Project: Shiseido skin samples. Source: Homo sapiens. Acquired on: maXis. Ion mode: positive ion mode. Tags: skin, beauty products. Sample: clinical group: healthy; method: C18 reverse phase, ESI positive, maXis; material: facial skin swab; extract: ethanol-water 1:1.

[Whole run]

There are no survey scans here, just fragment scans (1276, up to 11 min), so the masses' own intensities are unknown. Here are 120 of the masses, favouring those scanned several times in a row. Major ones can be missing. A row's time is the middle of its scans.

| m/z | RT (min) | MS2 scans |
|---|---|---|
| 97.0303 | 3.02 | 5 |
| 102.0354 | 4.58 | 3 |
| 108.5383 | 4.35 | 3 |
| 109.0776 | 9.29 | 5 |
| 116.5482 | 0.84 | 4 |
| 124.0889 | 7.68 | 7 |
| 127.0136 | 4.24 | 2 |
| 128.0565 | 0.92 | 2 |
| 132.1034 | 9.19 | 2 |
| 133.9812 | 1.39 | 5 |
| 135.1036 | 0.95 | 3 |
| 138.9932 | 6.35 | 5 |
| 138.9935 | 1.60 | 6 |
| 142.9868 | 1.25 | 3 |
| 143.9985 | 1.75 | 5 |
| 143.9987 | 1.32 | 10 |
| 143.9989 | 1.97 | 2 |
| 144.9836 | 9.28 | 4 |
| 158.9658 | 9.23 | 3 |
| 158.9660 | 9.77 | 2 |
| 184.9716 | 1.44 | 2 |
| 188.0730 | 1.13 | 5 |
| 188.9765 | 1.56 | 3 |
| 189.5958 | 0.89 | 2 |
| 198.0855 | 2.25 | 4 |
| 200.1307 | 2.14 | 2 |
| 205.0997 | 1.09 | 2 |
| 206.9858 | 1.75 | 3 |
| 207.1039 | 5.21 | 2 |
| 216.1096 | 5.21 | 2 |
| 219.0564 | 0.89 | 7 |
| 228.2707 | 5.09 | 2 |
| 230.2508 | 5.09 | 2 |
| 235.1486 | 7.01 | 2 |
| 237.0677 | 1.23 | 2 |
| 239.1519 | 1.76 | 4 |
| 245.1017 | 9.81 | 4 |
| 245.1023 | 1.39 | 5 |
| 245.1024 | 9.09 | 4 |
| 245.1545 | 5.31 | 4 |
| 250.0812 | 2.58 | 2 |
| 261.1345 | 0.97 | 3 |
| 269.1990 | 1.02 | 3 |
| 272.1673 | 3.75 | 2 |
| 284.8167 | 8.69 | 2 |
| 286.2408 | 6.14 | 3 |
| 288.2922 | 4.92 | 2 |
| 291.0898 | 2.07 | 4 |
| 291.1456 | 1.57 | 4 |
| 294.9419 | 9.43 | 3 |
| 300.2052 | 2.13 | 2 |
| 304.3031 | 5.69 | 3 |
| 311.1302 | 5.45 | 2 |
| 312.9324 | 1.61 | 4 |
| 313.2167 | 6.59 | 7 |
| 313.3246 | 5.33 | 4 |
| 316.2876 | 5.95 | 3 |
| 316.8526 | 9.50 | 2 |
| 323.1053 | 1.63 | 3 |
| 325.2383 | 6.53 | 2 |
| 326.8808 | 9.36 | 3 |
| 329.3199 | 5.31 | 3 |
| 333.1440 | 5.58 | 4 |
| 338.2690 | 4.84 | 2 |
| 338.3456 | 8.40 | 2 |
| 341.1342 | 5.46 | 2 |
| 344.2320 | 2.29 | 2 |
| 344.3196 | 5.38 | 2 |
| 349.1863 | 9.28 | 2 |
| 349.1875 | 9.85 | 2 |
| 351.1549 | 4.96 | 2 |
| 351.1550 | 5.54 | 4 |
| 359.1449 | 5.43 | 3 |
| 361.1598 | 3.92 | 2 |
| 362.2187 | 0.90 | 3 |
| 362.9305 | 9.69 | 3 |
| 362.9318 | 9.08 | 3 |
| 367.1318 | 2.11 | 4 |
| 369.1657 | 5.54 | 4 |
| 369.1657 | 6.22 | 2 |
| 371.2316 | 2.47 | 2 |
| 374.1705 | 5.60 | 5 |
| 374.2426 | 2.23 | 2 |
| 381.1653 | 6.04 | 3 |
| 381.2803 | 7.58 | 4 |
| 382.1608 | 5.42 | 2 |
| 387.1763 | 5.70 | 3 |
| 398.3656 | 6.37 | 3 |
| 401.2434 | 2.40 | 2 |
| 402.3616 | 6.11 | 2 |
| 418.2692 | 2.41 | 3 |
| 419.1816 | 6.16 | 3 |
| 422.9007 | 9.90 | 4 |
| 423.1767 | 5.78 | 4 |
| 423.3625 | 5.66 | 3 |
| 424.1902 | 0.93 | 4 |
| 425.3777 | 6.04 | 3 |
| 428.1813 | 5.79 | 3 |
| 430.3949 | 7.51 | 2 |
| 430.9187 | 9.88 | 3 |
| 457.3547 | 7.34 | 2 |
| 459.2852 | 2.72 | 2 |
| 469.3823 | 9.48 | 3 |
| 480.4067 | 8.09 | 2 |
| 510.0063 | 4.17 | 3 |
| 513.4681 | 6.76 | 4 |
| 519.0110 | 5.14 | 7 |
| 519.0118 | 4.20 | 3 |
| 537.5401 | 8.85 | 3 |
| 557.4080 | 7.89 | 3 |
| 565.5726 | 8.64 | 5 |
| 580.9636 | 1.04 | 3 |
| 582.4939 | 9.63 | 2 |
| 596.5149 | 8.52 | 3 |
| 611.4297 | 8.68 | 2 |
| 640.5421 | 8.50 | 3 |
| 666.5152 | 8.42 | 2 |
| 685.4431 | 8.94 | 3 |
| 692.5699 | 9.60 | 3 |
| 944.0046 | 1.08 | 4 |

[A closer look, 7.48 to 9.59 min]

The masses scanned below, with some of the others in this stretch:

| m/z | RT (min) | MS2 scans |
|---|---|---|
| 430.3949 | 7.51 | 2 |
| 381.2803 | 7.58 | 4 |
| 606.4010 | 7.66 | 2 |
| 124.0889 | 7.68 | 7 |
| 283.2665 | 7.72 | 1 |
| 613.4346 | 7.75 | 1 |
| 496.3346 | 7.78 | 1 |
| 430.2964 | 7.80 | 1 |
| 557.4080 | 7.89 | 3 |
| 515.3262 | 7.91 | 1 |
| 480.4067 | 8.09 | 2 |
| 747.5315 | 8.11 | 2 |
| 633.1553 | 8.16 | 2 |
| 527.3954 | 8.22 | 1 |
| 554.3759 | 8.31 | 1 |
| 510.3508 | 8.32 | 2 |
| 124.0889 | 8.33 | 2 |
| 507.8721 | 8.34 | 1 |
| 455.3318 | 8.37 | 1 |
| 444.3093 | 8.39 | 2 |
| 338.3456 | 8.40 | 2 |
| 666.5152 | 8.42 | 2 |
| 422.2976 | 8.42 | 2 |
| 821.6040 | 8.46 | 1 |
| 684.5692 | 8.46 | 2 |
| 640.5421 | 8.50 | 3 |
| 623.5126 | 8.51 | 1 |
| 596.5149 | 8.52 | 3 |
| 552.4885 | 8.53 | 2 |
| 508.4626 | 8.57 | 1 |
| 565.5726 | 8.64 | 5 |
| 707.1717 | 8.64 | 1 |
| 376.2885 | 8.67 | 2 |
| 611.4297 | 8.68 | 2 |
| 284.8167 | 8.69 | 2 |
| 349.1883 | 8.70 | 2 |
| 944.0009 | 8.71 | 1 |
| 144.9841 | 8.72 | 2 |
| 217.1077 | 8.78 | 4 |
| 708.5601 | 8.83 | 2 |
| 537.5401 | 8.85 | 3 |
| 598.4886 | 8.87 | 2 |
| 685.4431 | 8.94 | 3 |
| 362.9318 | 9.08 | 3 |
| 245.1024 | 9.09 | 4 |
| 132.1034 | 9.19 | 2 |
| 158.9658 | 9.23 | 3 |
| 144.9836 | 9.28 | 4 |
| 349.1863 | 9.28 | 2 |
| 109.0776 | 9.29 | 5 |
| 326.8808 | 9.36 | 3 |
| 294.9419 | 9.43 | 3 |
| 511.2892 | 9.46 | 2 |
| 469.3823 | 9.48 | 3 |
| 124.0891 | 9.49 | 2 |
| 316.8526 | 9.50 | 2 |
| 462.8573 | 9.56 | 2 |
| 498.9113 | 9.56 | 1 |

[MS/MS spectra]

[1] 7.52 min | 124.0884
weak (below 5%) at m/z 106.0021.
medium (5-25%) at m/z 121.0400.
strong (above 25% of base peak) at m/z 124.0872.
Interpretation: Tentative composition C6H10N3+. This scan alone may not settle the call.

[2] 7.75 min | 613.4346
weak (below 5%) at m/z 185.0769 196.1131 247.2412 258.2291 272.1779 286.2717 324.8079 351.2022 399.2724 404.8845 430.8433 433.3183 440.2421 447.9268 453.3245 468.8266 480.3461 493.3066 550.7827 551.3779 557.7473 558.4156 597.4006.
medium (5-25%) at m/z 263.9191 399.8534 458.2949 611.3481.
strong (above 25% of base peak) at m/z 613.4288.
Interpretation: Tentative composition C32H62NaO9+. Another ion of the same compound would help confirm this.

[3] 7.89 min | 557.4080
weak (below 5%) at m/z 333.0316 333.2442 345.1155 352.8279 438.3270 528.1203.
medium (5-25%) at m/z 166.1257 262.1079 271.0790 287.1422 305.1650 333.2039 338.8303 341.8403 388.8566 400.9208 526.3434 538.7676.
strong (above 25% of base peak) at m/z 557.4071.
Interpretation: Tentative composition C29H58NaO8+. Another ion of the same compound would help confirm this.

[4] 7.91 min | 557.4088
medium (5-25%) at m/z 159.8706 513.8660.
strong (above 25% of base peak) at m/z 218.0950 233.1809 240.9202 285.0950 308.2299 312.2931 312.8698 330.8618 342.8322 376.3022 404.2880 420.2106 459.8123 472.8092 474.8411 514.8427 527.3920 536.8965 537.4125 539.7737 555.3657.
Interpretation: Tentative composition C29H58NaO8+. Another ion of the same compound would help confirm this.

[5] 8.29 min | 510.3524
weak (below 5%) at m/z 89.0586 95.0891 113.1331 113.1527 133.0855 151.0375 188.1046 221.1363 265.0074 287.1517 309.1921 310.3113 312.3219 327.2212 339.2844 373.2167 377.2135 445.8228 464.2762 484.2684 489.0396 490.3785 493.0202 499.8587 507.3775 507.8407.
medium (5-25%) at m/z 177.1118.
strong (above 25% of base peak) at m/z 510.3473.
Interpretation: No confident match or formula.

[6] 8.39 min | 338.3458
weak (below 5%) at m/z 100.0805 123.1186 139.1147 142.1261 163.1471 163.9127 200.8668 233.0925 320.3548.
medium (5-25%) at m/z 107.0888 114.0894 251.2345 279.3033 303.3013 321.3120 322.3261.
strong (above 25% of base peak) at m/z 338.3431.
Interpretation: The ion is C22H44NO+. (p = 0.96). Class: Fatty Acyls. This scan alone may not settle the call.
Annotated peaks:
- 123.1186 C9H15+
- 163.1471 C12H19+
- 251.2345 C17H31O+ (C5H13N lost)
- 279.3033 C20H39+ (C2H5NO lost)
- 303.3013 C22H39+ (H2O + NH3 lost)
- 321.3120 C22H41O+ (NH3 lost)
- 338.3431 C22H44NO+ (precursor)

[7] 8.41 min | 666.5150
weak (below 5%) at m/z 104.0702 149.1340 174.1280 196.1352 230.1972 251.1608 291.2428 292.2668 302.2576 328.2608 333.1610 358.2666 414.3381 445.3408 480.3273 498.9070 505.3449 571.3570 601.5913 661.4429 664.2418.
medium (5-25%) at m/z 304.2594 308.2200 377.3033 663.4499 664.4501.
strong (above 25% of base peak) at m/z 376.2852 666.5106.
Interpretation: No annotation.

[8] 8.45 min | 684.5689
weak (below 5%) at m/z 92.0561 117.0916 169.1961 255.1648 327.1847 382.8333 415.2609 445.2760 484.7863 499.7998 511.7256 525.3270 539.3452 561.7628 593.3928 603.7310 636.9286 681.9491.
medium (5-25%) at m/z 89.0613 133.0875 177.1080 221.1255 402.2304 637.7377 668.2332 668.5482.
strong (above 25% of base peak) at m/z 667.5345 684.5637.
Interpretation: No confident match or formula.

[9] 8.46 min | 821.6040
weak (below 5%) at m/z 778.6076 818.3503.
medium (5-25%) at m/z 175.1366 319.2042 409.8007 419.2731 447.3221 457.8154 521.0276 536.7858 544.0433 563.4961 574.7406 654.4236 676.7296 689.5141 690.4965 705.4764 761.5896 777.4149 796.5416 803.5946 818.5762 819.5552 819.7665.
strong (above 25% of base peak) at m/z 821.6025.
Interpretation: Precursor loses H2O to 803.5946, C2H4O2 to 761.5896.

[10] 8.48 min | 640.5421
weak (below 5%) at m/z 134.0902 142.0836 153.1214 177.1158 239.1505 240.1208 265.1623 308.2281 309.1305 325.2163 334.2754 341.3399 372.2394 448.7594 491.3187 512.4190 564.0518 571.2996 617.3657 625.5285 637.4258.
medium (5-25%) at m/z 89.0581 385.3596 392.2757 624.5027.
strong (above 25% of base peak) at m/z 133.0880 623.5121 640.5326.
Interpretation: Tentative composition C34H74NO9+. This scan alone may not settle the call. (p = 0.86).
Annotated peaks:
- 239.1505 C10H23O6+
- 265.1623 C12H25O6+
- 334.2754 C21H36NO2+
- 341.3399 C22H45O2+
- 623.5121 C34H71O9+ (NH3 lost)
- 624.5027 C33H70NO9+ (CH4 lost)
- 640.5326 C34H74NO9+ (precursor)

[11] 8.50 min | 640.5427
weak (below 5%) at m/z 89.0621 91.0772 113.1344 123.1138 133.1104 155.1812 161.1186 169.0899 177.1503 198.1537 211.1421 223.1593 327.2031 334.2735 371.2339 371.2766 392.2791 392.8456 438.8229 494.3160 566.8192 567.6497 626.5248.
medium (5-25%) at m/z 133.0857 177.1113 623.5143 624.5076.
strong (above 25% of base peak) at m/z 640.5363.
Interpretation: Tentative composition C34H74NO9+. This scan alone may not settle the call. (p = 0.62).
Annotated peaks:
- 91.0772 C4H11O2+
- 113.1344 C8H17+
- 155.1812 C11H23+
- 161.1186 C8H17O3+
- 177.1503 C9H21O3+
- 327.2031 C14H31O8+
- 334.2735 C21H36NO2+
- 623.5143 C34H71O9+ (NH3 lost)
- 624.5076 C33H70NO9+ (CH4 lost)
- 640.5363 C34H74NO9+ (precursor)

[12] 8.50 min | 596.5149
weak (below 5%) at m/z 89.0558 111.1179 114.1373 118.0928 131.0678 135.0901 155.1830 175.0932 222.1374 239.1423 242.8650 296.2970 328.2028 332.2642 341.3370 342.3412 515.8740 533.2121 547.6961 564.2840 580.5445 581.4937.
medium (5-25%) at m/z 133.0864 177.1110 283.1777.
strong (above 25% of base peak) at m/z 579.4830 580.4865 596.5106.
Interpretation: Likely formula C32H66O8 ([M+NH4]+, ion C32H70NO8+). This scan alone may not settle the call. (p = 0.88).
Annotated peaks:
- 111.1179 C8H15+
- 296.2970 C19H38NO+
- 579.4830 C32H67O8+ (NH3 lost)
- 596.5106 C32H70NO8+ (precursor)
Candidates for C32H66O8 [M+NH4]+, with the chance of each:
- CCCCCCCCCCCCCCCCCCOCCOCCOCCOCCOCCOCCOCCO 0.43
- not listed 0.57

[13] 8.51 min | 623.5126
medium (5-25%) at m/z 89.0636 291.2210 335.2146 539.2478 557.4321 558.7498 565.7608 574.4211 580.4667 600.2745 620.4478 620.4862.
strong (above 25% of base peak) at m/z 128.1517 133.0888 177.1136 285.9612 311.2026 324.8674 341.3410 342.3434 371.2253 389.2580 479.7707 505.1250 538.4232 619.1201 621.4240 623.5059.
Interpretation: Tentative composition C34H71O9+. Much of the strong signal is not assigned to this ion.

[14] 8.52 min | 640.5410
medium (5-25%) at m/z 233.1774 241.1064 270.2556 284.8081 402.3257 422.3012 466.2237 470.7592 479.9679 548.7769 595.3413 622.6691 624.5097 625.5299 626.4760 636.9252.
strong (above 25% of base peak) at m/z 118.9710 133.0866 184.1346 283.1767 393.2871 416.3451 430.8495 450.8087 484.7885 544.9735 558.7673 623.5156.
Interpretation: Tentative composition C34H74NO9+. This scan alone may not settle the call.

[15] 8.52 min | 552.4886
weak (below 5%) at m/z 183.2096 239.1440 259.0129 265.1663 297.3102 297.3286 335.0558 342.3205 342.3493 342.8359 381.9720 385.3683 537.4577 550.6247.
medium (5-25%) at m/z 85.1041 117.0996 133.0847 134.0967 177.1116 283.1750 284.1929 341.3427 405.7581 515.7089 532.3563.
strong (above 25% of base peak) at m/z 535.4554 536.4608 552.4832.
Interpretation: Likely formula C30H62O7 ([M+NH4]+, ion C30H66NO7+). This scan alone may not settle the call. (p = 0.79).
Annotated peaks:
- 183.2096 C13H27+
- 283.1750 C12H27O7+
- 535.4554 C30H63O7+ (NH3 lost)
- 552.4832 C30H66NO7+ (precursor)
Candidates for C30H62O7 [M+NH4]+, with the chance of each:
- CCCCCCCCCCCCCCCCCCOCCOCCOCCOCCOCCOCCO 0.35
- not listed 0.65

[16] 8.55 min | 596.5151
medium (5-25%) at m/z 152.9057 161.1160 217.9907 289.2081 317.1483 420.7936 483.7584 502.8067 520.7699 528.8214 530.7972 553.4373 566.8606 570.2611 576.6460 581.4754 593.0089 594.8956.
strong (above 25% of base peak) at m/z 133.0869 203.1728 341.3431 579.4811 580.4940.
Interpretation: The ion is C32H70NO8+. This scan alone may not settle the call.

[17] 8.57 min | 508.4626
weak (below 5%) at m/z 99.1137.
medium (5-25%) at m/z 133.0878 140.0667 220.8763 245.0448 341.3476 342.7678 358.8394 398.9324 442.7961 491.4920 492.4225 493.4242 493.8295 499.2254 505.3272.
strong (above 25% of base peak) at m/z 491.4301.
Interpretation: Likely formula C28H58O6 ([M+NH4]+, ion C28H62NO6+). This scan alone may not settle the call. (p = 0.83).
Annotated peaks:
- 491.4301 C28H59O6+ (NH3 lost)
- 492.4225 C27H58NO6+ (CH4 lost)
Candidates for C28H58O6 [M+NH4]+, with the chance of each:
- 2-[2-[2-[2-(2-octadecoxyethoxy)ethoxy]ethoxy]ethoxy]ethanol, CCCCCCCCCCCCCCCCCCOCCOCCOCCOCCOCCO 0.36
- not listed 0.64

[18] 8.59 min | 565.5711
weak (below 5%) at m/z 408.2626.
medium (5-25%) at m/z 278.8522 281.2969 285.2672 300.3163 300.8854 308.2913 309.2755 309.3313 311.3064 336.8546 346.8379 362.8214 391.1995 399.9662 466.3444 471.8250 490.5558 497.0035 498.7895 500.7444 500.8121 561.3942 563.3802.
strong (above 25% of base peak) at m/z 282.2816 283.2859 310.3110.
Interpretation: Tentatively N-[2-(hexadecanoylamino)ethyl]octadecanamide, CCCCCCCCCCCCCCCCCC(=O)NCCNC(=O)CCCCCCCCCCCCCCC or a related isomer (C36H72N2O2, [M+H]+). This scan alone may not settle the call. (p = 0.68).
Annotated peaks:
- 281.2969 C18H37N2+
- 282.2816 C18H36NO+
- 309.2755 C20H37O2+
- 310.3110 C20H40NO+
- 311.3064 C19H39N2O+

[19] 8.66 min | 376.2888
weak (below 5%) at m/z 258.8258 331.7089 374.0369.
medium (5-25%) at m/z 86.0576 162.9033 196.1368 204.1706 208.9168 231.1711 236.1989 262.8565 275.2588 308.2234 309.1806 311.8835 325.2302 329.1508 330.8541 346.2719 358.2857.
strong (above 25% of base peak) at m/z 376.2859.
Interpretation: Tentative composition C23H38NO3+. This scan alone may not settle the call.

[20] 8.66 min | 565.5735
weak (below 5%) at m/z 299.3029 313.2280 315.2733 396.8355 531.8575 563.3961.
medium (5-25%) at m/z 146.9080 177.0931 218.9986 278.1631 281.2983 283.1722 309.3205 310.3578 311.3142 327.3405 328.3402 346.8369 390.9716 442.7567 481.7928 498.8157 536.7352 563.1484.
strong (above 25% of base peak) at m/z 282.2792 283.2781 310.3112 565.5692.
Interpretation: Tentatively N-[2-(hexadecanoylamino)ethyl]octadecanamide, CCCCCCCCCCCCCCCCCC(=O)NCCNC(=O)CCCCCCCCCCCCCCC or a related isomer (C36H72N2O2, [M+H]+). This scan alone may not settle the call. (p = 0.58).
Annotated peaks:
- 281.2983 C18H37N2+
- 282.2792 C18H36NO+
- 310.3112 C20H40NO+
- 327.3405 C20H43N2O+
- 565.5692 C36H73N2O2+ (precursor)

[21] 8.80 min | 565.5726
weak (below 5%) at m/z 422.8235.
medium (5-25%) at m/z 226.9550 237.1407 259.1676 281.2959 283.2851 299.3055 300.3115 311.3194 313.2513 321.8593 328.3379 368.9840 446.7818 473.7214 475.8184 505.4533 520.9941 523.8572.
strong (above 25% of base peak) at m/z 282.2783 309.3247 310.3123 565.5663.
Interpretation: Tentatively N-[2-(hexadecanoylamino)ethyl]octadecanamide, CCCCCCCCCCCCCCCCCC(=O)NCCNC(=O)CCCCCCCCCCCCCCC or a related isomer (C36H72N2O2, [M+H]+). This scan alone may not settle the call. (p = 0.68).
Annotated peaks:
- 281.2959 C18H37N2+
- 282.2783 C18H36NO+
- 299.3055 C18H39N2O+
- 309.3247 C20H41N2+
- 310.3123 C20H40NO+
- 565.5663 C36H73N2O2+ (precursor)

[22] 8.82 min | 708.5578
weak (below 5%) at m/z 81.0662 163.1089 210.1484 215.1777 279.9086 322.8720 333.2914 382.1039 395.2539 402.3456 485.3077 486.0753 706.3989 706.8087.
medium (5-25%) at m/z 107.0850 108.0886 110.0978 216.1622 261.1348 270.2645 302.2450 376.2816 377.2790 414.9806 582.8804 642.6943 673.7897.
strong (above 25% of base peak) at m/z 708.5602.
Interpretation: Unassigned.

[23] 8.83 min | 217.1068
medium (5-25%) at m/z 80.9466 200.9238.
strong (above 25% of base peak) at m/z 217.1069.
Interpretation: Reads as inorganic or metal-containing ion. This scan alone may not settle the call. (p = 0.78)

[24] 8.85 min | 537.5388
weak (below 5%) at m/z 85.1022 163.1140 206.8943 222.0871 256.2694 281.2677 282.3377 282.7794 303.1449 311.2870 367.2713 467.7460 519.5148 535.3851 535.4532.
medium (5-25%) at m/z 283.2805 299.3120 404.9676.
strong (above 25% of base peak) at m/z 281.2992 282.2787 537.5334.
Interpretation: Tentatively N-[2-(hexadecanoylamino)ethyl]hexadecanamide, CCCCCCCCCCCCCCCC(=O)NCCNC(=O)CCCCCCCCCCCCCCC or a related isomer (C34H68N2O2, [M+H]+). This scan alone may not settle the call. (p = 0.58).
Annotated peaks:
- 85.1022 C6H13+
- 282.2787 C18H36NO+
- 537.5334 C34H69N2O2+ (precursor)

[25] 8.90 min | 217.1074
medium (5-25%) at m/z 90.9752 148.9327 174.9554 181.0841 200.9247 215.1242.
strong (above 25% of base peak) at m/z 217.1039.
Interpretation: Reads as inorganic or metal-containing ion. This scan alone may not settle the call. (p = 0.63)

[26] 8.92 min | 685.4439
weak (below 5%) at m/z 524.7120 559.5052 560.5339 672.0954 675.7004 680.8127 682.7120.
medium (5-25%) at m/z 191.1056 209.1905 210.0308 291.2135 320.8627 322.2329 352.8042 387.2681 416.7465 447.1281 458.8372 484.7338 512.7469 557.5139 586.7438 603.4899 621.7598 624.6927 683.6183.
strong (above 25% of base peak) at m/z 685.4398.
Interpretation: Tentative composition C42H63NaO4P+. Another ion of the same compound would help confirm this.

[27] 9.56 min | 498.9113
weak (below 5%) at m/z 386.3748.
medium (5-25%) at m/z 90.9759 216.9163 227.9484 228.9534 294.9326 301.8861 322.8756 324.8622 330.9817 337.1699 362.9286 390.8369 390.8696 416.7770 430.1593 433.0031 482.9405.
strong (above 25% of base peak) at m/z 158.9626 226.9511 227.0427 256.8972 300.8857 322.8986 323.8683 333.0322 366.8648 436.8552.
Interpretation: Precursor loses C5H8O4 to 366.8648, C6H8O6 to 322.8756.

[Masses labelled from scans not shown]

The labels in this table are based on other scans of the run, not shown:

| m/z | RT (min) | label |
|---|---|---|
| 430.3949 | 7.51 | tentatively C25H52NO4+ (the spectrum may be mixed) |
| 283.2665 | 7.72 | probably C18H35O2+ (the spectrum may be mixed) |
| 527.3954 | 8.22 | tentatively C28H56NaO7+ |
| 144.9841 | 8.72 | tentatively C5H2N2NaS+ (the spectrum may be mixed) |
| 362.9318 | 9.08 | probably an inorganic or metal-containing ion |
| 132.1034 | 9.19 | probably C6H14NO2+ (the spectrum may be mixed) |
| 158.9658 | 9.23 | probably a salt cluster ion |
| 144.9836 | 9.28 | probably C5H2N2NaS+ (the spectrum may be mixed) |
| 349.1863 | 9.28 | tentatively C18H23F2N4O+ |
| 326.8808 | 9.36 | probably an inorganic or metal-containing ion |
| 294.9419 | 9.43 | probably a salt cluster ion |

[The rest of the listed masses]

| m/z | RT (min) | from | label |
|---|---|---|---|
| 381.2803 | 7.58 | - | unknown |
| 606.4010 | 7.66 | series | likely a PEG-type polymer or detergent, in a series 44.026 Da apart in neutral mass |
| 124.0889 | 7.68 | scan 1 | tentatively C6H10N3+ |
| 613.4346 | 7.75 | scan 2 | tentatively C32H62NaO9+ |
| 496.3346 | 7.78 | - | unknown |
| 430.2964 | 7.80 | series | likely a PEG-type polymer or detergent, in a series 44.026 Da apart in neutral mass |
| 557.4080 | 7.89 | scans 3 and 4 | tentatively C29H58NaO8+ |
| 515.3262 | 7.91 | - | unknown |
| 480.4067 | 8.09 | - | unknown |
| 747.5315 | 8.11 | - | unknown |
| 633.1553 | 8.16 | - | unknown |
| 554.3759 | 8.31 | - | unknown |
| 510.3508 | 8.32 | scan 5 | unknown |
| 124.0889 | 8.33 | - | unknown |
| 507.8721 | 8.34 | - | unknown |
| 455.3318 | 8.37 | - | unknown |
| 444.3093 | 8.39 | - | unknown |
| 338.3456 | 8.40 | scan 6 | probably C22H44NO+ |
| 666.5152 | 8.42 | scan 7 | unknown |
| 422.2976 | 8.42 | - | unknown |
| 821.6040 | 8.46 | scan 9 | unknown |
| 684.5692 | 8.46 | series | likely a PEG-type polymer or detergent, in a series 44.026 Da apart in neutral mass |
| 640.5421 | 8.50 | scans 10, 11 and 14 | tentatively C34H74NO9+, in a PEG-type series, so probably a contaminant |
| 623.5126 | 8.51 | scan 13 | tentatively C34H71O9+ (the spectrum may be mixed) |
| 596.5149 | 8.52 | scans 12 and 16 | probably C32H66O8 [M+NH4]+, in a PEG-type series, so probably a contaminant |
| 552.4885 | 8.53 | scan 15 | probably C30H62O7 [M+NH4]+, in a PEG-type series, so probably a contaminant |
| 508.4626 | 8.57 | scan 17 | probably C28H58O6 [M+NH4]+, in a PEG-type series, so probably a contaminant |
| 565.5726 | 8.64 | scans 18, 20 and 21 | tentatively N-[2-(hexadecanoylamino)ethyl]octadecanamide or an isomer, C36H72N2O2 [M+H]+, usually a lab contaminant |
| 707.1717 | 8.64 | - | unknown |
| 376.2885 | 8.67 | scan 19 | tentatively C23H38NO3+ |
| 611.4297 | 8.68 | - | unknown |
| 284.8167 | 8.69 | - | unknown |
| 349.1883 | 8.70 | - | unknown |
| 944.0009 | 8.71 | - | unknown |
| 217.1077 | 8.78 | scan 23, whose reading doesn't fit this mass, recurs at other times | unknown (perhaps background, or a peak's tail) |
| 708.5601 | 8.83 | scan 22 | unknown |
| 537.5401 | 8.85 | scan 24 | tentatively N-[2-(hexadecanoylamino)ethyl]hexadecanamide or an isomer, C34H68N2O2 [M+H]+, usually a lab contaminant |
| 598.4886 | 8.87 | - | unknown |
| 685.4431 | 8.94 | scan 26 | tentatively C42H63NaO4P+ |
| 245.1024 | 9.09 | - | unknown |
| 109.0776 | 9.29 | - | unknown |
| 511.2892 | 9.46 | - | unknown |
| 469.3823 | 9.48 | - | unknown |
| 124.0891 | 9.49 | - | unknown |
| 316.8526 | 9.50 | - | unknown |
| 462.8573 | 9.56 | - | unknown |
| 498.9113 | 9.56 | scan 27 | unknown |